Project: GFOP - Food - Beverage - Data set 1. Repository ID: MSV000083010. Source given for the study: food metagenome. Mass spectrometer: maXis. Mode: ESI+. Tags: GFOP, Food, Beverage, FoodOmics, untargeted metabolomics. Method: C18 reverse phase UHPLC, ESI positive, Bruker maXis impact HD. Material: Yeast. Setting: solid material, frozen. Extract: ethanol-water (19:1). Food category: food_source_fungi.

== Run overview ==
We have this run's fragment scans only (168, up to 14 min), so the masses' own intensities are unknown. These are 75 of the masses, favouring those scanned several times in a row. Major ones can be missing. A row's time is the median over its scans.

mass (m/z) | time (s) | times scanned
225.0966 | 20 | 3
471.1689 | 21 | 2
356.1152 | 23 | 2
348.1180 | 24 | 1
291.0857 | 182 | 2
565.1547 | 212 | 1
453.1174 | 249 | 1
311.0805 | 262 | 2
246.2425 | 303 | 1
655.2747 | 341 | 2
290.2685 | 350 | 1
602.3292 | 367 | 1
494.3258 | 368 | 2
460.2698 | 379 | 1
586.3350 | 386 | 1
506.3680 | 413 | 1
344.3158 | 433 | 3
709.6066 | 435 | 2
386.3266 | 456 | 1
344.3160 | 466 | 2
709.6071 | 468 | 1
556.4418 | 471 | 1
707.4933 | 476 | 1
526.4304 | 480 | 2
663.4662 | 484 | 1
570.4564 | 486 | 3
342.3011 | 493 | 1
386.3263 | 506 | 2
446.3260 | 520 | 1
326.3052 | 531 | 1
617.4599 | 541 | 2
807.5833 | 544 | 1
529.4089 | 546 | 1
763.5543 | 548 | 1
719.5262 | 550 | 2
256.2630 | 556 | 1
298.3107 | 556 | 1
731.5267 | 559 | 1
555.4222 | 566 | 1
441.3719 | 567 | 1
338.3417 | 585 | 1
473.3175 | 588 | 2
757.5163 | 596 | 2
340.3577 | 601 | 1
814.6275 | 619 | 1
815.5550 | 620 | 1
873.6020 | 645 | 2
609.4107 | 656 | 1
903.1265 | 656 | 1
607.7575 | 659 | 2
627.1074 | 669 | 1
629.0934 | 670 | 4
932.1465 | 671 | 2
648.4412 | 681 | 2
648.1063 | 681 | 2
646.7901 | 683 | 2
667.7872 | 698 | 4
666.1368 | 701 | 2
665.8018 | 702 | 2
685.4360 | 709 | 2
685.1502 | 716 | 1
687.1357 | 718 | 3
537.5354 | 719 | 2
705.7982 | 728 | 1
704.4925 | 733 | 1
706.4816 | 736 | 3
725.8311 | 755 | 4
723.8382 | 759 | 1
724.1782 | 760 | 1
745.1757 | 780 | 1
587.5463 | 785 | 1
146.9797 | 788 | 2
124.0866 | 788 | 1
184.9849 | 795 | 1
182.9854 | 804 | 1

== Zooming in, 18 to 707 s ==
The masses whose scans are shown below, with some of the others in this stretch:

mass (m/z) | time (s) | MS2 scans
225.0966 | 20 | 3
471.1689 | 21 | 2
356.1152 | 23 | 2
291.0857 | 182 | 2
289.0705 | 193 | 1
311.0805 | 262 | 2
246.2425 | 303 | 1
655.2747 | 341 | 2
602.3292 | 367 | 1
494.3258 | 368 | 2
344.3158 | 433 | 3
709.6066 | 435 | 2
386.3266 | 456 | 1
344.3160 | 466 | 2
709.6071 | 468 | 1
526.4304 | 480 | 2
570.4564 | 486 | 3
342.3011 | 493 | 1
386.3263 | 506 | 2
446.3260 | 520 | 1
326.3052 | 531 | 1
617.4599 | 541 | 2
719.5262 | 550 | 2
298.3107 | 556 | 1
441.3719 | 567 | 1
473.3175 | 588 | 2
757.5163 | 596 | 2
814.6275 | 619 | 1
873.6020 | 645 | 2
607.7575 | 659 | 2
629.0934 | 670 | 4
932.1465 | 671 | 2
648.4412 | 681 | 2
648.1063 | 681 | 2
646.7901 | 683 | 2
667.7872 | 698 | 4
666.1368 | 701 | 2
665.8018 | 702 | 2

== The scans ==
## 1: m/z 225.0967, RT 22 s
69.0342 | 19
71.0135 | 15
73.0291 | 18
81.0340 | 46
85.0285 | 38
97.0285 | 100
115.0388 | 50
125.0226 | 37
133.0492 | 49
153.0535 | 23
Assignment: C8H17O7+; most likely C8H16O7 as [M+H]+. No structure assigned. Likely class: Organooxygen compounds.
Chance of each structure for C8H16O7 [M+H]+:
ethyl (2R,3S,4R,5R)-2,3,4,5,6-pentahydroxyhexanoate, CCOC(=O)C(O)C(O)C(O)C(O)CO (in silico): 0.14
3-ethylperoxy-2,4,5,6-tetrahydroxyhexanal, CCOOC(C(O)C=O)C(O)C(O)CO: 0.03
CCOCC(O)C(O)C(O)C(O)C(=O)O (in silico): 0.03
not listed: 0.80
Peaks:
m/z 153.0535 C8H9O3+
m/z 133.0492 C5H9O4+
m/z 125.0226 C6H5O3+
m/z 115.0388 C5H7O3+
m/z 97.0285 C5H5O2+
m/z 85.0285 C4H5O2+
m/z 81.0340 C5H5O+
m/z 73.0291 C3H5O2+
m/z 71.0135 C3H3O2+
m/z 69.0342 C4H5O+

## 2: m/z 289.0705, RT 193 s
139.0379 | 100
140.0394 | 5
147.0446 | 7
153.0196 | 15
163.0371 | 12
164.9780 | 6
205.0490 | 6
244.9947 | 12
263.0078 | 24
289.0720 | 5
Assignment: Ion formula C15H13O6+; adduct and structure open.
Peaks:
m/z 289.0720 C15H13O6+ precursor
m/z 205.0490 C11H9O4+
m/z 147.0446 C9H7O2+
m/z 139.0379 C7H7O3+

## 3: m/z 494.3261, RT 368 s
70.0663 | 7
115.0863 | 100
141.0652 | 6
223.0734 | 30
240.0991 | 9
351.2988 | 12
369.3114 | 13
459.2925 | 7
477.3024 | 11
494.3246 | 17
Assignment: C23H48N3O6S+; most likely C23H47N3O6S as [M+H]+. No structure assigned. Likely class: Carboxylic acids and derivatives.
Chance of each structure for C23H47N3O6S [M+H]+:
CCCCCCCCCCCCCC(O)CC(=O)NC(CCCN)C(=O)NCCS(=O)(=O)O (in silico): 0.21
not listed: 0.79
Peaks:
m/z 494.3246 C23H48N3O6S+ precursor
m/z 369.3114 C21H41N2O3+
m/z 351.2988 C21H39N2O2+
m/z 223.0734 C7H15N2O4S+
m/z 141.0652 C6H9N2O2+
m/z 115.0863 C5H11N2O+

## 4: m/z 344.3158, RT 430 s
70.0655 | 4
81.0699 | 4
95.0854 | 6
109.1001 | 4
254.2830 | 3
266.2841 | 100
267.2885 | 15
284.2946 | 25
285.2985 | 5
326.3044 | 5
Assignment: [M+H]+ of Cer 20:0;O2, C20H41NO3.
Peaks:
m/z 326.3044 C20H40NO2+
m/z 284.2946 C18H38NO+
m/z 266.2841 C18H36N+
m/z 95.0854 C7H11+
m/z 70.0655 C4H8N+

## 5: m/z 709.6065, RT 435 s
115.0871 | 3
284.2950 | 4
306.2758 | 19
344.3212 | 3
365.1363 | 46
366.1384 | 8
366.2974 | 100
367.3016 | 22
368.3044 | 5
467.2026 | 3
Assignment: Elutes with scan 4, and together they fit one molecule, C20H41NO3, as [M+H]+ there and [2M+Na]+ here. A weak lead: Cer 20:0;O2, C20H41NO3, [2M+Na]+. Another ion of the same compound would help confirm this.
Peaks:
m/z 366.2974 C20H41NNaO3+
m/z 306.2758 C18H37NNaO+

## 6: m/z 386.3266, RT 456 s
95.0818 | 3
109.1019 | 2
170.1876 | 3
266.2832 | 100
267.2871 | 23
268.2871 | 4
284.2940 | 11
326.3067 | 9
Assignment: Ion formula C22H44NO4+; adduct and structure open.
Peaks:
m/z 326.3067 C20H40NO2+
m/z 284.2940 C18H38NO+
m/z 266.2832 C18H36N+

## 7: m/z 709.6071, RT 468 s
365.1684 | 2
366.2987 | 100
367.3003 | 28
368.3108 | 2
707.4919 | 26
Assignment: Probably Cer 20:0;O2, C20H41NO3, as [2M+Na]+. Another ion of the same compound would help confirm this.

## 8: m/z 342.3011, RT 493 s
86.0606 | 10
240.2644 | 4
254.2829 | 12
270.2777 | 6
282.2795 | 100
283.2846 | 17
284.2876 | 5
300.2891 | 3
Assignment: Ion formula C20H40NO3+; adduct and structure open.
Chance of each structure:
CCCCCCCCCCCCCCCC(=O)C(CO)NC(C)=O as [M+H]+ (in silico): 0.16
[(2S,3S,4R)-2-amino-3,4-dihydroxyoctadecyl] acetate, CCCCCCCCCCCCCCC(O)C(O)C(N)COC(C)=O as [M+H-H2O]+: 0.04
not listed: 0.80
Peaks:
m/z 282.2795 C18H36NO+
m/z 270.2777 C17H36NO+
m/z 254.2829 C17H36N+
m/z 86.0606 C4H8NO+

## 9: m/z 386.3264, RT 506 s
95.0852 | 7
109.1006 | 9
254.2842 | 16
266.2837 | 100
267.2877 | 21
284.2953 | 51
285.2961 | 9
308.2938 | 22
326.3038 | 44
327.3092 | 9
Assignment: Ion formula C22H44NO4+; adduct and structure open.
Peaks:
m/z 326.3038 C20H40NO2+
m/z 308.2938 C20H38NO+
m/z 284.2953 C18H38NO+
m/z 266.2837 C18H36N+
m/z 254.2842 C17H36N+
m/z 109.1006 C8H13+
m/z 95.0852 C7H11+

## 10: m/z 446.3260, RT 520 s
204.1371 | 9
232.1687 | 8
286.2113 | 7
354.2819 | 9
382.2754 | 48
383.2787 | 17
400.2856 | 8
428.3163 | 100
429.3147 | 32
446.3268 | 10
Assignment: Best ion formula, uncertain: C27H44NO4+.
Peaks:
m/z 446.3268 C27H44NO4+ precursor
m/z 428.3163 C27H42NO3+
m/z 400.2856 C25H38NO3+
m/z 382.2754 C25H36NO2+
m/z 232.1687 C15H22NO+
m/z 204.1371 C13H18NO+

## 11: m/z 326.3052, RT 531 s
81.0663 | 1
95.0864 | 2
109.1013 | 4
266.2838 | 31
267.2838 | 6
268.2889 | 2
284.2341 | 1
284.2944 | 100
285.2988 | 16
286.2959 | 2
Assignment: Ion formula C20H40NO2+; adduct and structure open.
Peaks:
m/z 284.2944 C18H38NO+
m/z 266.2838 C18H36N+
m/z 109.1013 C8H13+

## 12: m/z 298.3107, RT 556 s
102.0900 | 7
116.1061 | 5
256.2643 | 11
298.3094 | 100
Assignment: C19H40NO+; most likely C19H39NO as [M+H]+. No structure assigned.
Peaks:
m/z 298.3094 C19H40NO+ precursor
m/z 256.2643 C16H34NO+
m/z 116.1061 C6H14NO+

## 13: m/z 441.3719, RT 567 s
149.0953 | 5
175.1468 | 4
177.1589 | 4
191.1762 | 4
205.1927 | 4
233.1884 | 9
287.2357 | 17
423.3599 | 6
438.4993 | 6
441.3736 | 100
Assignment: C30H49O2+; most likely C30H48O2 as [M+H]+. No structure assigned.

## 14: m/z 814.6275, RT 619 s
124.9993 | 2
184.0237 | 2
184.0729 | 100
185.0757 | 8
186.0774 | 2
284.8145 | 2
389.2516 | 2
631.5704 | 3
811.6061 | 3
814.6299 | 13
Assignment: C46H89NO8P+; most likely C46H88NO8P as [M+H]+. No structure assigned.
Peaks:
m/z 814.6299 C46H89NO8P+ precursor
m/z 184.0729 C5H15NO4P+

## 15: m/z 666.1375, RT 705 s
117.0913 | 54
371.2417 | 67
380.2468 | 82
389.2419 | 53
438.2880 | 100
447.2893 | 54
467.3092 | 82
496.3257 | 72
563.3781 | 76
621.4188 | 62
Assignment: Fragments with one fitting formula: 117.0913 C6H13O2+. Formula: undetermined. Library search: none.

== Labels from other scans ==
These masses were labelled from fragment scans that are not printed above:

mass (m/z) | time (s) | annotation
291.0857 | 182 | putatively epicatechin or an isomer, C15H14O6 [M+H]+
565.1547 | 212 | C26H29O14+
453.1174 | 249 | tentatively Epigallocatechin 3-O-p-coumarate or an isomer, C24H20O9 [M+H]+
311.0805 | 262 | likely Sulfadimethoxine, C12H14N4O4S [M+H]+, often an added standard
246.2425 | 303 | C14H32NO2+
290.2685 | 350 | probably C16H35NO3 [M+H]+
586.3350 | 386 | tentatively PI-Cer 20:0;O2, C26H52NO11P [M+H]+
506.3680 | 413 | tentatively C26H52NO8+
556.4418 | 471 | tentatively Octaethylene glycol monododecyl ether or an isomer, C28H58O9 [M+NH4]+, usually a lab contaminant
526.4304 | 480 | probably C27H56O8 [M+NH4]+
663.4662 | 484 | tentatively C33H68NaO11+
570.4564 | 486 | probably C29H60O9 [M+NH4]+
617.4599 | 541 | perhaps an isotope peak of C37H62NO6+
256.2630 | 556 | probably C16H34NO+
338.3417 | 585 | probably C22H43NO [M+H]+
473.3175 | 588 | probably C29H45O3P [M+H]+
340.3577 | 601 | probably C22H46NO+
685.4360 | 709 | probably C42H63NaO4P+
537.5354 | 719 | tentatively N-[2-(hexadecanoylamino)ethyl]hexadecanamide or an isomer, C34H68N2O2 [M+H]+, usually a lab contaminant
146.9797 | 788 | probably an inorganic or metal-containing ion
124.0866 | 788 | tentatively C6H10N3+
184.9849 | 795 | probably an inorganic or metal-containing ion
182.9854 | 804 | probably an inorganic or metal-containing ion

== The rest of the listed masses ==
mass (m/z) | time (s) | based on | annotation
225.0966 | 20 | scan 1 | probably C8H16O7 [M+H]+
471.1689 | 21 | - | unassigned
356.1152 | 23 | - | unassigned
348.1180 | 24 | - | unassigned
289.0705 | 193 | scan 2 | C15H13O6+
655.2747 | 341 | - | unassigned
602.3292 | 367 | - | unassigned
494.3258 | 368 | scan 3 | probably C23H47N3O6S [M+H]+
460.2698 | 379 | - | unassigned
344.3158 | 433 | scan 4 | Cer 20:0;O2, C20H41NO3 [M+H]+
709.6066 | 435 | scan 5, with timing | probably [2M+Na]+ of the molecule that gives 344.3158 (Cer 20:0;O2)
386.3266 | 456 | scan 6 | C22H44NO4+
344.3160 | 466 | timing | probably [M+H]+ of the molecule that gives 709.6071 (likely Cer 20:0;O2)
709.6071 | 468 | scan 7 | likely Cer 20:0;O2, C20H41NO3 [2M+Na]+
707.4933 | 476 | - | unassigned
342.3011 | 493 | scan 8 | C20H40NO3+
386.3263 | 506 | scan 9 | C22H44NO4+
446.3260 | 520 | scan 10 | tentatively C27H44NO4+
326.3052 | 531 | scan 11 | C20H40NO2+
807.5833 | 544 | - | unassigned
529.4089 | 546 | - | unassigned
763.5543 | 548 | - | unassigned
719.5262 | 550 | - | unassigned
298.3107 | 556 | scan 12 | probably C19H39NO [M+H]+
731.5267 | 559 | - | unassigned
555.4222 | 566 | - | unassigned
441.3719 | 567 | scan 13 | probably C30H48O2 [M+H]+
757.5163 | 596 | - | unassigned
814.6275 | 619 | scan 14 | probably C46H88NO8P [M+H]+
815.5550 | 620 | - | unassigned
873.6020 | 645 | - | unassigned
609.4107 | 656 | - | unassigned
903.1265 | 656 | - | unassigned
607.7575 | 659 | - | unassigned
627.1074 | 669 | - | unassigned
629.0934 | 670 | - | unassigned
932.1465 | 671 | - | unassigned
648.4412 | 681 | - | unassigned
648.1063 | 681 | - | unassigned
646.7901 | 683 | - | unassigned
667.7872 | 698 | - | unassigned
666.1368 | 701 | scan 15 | unassigned
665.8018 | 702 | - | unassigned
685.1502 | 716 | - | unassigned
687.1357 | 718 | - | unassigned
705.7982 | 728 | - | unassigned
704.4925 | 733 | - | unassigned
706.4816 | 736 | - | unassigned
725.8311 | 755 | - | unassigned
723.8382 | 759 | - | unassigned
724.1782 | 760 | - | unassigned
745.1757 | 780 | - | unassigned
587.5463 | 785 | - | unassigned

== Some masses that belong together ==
- At 433 s, 2 masses probably come from one molecule, Cer 20:0;O2 (C20H41NO3): 344.3158 [M+H]+ and 709.6066 [2M+Na]+.
- At 468 s, 2 masses probably come from one molecule, likely Cer 20:0;O2 (C20H41NO3): 709.6071 [2M+Na]+ and 344.3160 [M+H]+.